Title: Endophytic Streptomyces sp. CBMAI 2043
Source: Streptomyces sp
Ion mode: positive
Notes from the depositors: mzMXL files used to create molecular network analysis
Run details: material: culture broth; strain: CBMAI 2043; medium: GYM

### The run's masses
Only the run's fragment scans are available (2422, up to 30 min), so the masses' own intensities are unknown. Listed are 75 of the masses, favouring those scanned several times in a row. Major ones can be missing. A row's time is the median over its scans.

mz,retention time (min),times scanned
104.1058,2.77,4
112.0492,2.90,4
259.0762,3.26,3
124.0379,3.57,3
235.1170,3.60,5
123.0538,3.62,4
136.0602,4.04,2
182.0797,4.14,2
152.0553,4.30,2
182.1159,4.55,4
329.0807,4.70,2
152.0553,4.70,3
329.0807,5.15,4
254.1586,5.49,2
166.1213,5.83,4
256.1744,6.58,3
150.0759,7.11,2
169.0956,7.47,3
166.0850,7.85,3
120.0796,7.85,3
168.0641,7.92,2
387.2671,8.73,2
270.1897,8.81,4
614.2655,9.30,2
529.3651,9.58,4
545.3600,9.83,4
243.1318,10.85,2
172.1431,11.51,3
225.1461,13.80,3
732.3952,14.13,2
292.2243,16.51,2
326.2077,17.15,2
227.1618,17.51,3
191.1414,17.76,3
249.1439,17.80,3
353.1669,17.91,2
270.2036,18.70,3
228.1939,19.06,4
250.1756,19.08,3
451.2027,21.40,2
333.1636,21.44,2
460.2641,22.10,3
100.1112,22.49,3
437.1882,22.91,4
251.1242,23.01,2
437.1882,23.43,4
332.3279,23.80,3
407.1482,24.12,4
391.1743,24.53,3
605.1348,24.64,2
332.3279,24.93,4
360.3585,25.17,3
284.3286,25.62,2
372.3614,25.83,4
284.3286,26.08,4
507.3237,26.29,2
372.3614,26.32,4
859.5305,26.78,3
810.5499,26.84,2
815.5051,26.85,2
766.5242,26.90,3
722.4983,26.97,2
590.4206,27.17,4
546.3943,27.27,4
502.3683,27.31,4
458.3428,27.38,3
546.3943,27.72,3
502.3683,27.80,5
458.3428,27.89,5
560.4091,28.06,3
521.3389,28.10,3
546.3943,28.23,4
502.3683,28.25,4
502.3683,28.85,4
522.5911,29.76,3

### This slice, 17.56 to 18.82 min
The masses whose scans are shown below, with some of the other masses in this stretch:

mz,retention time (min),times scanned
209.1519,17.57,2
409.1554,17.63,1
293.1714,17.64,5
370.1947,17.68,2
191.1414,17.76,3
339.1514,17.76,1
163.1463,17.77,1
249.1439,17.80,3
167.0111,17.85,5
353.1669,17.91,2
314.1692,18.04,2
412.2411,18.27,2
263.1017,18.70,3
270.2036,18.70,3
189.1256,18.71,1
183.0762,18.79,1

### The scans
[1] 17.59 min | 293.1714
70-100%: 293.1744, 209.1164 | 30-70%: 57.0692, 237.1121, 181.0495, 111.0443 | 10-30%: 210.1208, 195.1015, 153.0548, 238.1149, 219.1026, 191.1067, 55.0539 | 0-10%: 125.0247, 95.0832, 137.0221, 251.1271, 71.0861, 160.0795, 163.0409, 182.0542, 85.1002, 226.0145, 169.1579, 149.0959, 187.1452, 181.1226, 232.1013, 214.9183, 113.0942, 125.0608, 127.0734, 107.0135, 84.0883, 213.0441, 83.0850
Precursor loses C3H6 to 251.1271, C4H8 to 237.1121. Small ions: 111.0443 C6H7O2+, 83.0850 C6H11+, 71.0861 C5H11+, 55.0539 C4H7+. Candidate ion formulas, none certain: C17H25O4+, score 0.39. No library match.

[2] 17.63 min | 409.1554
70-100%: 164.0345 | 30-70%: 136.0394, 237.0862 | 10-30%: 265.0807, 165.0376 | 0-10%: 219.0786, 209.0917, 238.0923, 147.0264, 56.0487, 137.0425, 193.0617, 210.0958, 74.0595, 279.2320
Tentatively CCC1C(=O)OC(C)C(NC(=O)c2cccc(NC=O)c2O)C(=O)OC(C)C1O (C19H24N2O8, [M+H]+). (p = 0.61). Likely class: Benzene and substituted derivatives.
Possible structures for C19H24N2O8 [M+H]+ (probability): CCC1C(=O)OC(C)C(NC(=O)c2cccc(NC=O)c2O)C(=O)OC(C)C1O 61%; CCC1OC(=O)C(NC(=O)c2cccc(NC=O)c2O)C(C)OC(=O)C(C)C1O (in silico) 3%; other 36%
Annotated peaks: 56.0487 C3H6N+; 136.0394 C7H6NO2+; 164.0345 C8H6NO3+; 209.0917 C10H13N2O3+; 237.0862 C11H13N2O4+

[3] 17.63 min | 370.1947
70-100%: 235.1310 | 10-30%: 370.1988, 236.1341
Best ion formula, uncertain: C20H29NNaO4+. (p = 0.78).
Annotated peaks: 235.1310 C12H20NaO3+; 370.1988 C20H29NNaO4+ precursor

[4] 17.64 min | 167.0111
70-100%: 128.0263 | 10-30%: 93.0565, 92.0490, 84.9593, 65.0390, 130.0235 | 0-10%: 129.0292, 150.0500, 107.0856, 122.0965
Small ions: 92.0490 C6H6N+. No formula scored well. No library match.

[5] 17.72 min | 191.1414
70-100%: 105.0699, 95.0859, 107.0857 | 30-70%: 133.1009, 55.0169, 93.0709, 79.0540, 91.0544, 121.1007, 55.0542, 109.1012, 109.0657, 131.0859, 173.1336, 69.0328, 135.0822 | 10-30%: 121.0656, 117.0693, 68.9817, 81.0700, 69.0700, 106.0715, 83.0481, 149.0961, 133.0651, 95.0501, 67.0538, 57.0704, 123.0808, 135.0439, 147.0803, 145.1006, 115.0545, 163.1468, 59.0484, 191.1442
Ion formula C13H19O+; adduct and structure open. (p = 1.00).
Annotated peaks: 55.0169 C3H3O+; 55.0542 C4H7+; 57.0704 C4H9+; 59.0484 C3H7O+; 67.0538 C5H7+; 69.0328 C4H5O+; 69.0700 C5H9+; 79.0540 C6H7+; 81.0700 C6H9+; 91.0544 C7H7+; 95.0501 C6H7O+; 95.0859 C7H11+; 105.0699 C8H9+; 107.0857 C8H11+; 109.0657 C7H9O+; 109.1012 C8H13+; 117.0693 C9H9+; 121.0656 C8H9O+; 121.1007 C9H13+; 123.0808 C8H11O+; 131.0859 C10H11+; 133.0651 C9H9O+; 133.1009 C10H13+; 145.1006 C11H13+; 147.0803 C10H11O+; 149.0961 C10H13O+; 191.1442 C13H19O+ precursor

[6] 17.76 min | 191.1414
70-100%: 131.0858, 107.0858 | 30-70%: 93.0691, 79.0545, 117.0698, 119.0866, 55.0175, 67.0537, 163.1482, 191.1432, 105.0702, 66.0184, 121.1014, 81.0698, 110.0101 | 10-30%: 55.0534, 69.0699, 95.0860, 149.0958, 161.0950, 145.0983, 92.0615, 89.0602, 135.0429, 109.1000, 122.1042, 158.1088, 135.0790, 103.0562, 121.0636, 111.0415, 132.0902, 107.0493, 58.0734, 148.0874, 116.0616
Ion formula C13H19O+; adduct and structure open. (p = 0.99).
Annotated peaks: 55.0175 C3H3O+; 55.0534 C4H7+; 67.0537 C5H7+; 69.0699 C5H9+; 79.0545 C6H7+; 81.0698 C6H9+; 92.0615 C7H8+•; 93.0691 C7H9+; 95.0860 C7H11+; 105.0702 C8H9+; 107.0493 C7H7O+; 107.0858 C8H11+; 116.0616 C9H8+•; 117.0698 C9H9+; 121.1014 C9H13+; 131.0858 C10H11+; 148.0874 C10H12O+•; 149.0958 C10H13O+; 158.1088 C12H14+•; 163.1482 C12H19+; 191.1432 C13H19O+ precursor

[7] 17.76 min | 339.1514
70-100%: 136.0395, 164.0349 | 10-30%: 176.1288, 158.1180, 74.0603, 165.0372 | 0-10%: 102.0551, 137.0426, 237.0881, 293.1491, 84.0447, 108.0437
C16H23N2O6+; most likely C16H22N2O6 as [M+H]+. No structure assigned. (p = 0.86).
Annotated peaks: 74.0603 C3H8NO+; 84.0447 C4H6NO+; 102.0551 C4H8NO2+; 136.0395 C7H6NO2+; 158.1180 C8H16NO2+; 164.0349 C8H6NO3+; 176.1288 C8H18NO3+; 293.1491 C15H21N2O4+

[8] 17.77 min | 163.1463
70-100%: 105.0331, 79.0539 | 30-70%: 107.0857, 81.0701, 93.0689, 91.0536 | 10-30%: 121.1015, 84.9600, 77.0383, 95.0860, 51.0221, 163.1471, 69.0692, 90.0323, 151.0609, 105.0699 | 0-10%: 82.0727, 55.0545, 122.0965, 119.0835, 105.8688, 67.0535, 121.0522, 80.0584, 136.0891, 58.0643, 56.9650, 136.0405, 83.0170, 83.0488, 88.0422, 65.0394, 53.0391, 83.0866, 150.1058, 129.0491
Ion formula C12H19+; adduct and structure open. (p = 0.90).
Annotated peaks: 51.0221 C4H3+; 53.0391 C4H5+; 55.0545 C4H7+; 65.0394 C5H5+; 67.0535 C5H7+; 69.0692 C5H9+; 77.0383 C6H5+; 79.0539 C6H7+; 81.0701 C6H9+; 91.0536 C7H7+; 93.0689 C7H9+; 95.0860 C7H11+; 105.0699 C8H9+; 107.0857 C8H11+; 121.1015 C9H13+; 163.1471 C12H19+ precursor

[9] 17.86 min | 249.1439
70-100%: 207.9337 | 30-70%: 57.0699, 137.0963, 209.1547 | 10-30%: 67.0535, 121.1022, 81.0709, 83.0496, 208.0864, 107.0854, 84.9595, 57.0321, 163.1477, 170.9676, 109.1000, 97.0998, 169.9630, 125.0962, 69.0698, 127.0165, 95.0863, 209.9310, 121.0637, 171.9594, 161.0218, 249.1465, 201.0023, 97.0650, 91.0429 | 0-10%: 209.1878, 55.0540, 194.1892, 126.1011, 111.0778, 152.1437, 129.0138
Small ions: 163.1477 C12H19+, 97.0650 C6H9O+, 83.0496 C5H7O+, 69.0698 C5H9+, 57.0699 C4H9+, 55.0540 C4H7+. No formula scored well. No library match.

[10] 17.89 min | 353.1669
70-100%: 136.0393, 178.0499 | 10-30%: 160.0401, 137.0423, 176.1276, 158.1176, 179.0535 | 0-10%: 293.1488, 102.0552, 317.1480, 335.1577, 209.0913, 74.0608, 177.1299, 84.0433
C17H25N2O6+; most likely C17H24N2O6 as [M+H]+. No structure assigned. (p = 0.80).
Possible structures for C17H24N2O6 [M+H]+ (probability): CCCCOC(=O)C(NC(=O)c1cccc(NC(C)=O)c1O)C(C)O (in silico) 10%; other 90%
Annotated peaks: 102.0552 C4H8NO2+; 136.0393 C7H6NO2+; 158.1176 C8H16NO2+; 160.0401 C9H6NO2+; 176.1276 C8H18NO3+; 178.0499 C9H8NO3+; 209.0913 C10H13N2O3+; 293.1488 C15H21N2O4+

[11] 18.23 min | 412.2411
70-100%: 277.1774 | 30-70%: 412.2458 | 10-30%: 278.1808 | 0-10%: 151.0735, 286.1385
Candidate ion formulas, none certain: C21H38N3OS2+, score 0.19. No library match.

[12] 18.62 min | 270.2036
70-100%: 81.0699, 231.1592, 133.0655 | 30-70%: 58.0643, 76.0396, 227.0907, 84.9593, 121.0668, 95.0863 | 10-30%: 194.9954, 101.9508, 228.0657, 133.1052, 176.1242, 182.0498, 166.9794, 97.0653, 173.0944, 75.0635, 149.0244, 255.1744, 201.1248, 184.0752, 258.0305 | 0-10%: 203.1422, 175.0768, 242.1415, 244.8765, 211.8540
Best ion formula, uncertain: C15H28NO3+. Much of the strong signal is not assigned to this ion.

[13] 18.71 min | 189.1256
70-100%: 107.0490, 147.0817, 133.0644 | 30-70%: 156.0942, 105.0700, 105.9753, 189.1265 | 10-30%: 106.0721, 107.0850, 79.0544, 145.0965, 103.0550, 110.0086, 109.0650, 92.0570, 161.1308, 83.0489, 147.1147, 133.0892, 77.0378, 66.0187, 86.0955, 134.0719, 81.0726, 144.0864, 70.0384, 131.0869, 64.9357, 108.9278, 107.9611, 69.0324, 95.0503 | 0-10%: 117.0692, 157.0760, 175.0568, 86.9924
Precursor loses C4H8 to 133.0644. Small ions: 109.0650 C7H9O+, 107.0850 C8H11+, 107.0490 C7H7O+, 105.0700 C8H9+, 83.0489 C5H7O+, 79.0544 C6H7+. No formula scored well. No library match.

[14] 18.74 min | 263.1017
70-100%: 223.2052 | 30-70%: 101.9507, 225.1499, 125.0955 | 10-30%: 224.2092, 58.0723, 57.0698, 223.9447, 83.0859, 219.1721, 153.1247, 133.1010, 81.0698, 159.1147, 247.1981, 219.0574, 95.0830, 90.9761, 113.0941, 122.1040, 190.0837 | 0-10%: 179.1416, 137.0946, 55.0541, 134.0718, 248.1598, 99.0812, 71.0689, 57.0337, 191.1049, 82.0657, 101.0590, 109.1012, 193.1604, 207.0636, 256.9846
Best ion formula, uncertain: C16H16NaO2+. A better scan would help confirm this. Much of the strong signal is not assigned to this ion.

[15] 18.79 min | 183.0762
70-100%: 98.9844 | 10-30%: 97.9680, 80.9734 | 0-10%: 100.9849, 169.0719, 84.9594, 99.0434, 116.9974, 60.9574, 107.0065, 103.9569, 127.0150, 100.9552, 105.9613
Tentatively Triethyl phosphate, CCOP(=O)(OCC)OCC or a related isomer (C6H15O4P, [M+H]+). (p = 0.64). Likely class: Organic phosphoric acids and derivatives.
Possible structures for C6H15O4P [M+H]+ (probability): Triethyl phosphate, CCOP(=O)(OCC)OCC 38%; other 62%
Annotated peaks: 80.9734 H2O3P+; 98.9844 H4O4P+

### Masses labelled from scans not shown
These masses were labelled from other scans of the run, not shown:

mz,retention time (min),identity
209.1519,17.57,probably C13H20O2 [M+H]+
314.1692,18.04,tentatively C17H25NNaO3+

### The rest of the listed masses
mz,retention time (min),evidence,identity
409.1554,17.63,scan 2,"tentatively CCC1C(=O)OC(C)C(NC(=O)c2cccc(NC=O)c2O)C(=O)OC(C)C1O, C19H24N2O8 [M+H]+"
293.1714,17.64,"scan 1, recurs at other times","unknown (perhaps background, or a peak's tail)"
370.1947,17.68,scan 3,tentatively C20H29NNaO4+
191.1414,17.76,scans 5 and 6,C13H19O+
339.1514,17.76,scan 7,probably C16H22N2O6 [M+H]+
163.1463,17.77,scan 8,C12H19+
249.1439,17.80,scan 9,unknown
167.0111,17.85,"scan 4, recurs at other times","unknown (perhaps background, or a peak's tail)"
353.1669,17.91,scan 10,probably C17H24N2O6 [M+H]+
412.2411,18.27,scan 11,unknown
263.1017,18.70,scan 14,tentatively C16H16NaO2+ (the spectrum may be mixed)
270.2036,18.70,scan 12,tentatively C15H28NO3+ (the spectrum may be mixed)
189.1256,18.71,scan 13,unknown
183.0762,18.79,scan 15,"tentatively Triethyl phosphate or an isomer, C6H15O4P [M+H]+, usually a lab contaminant"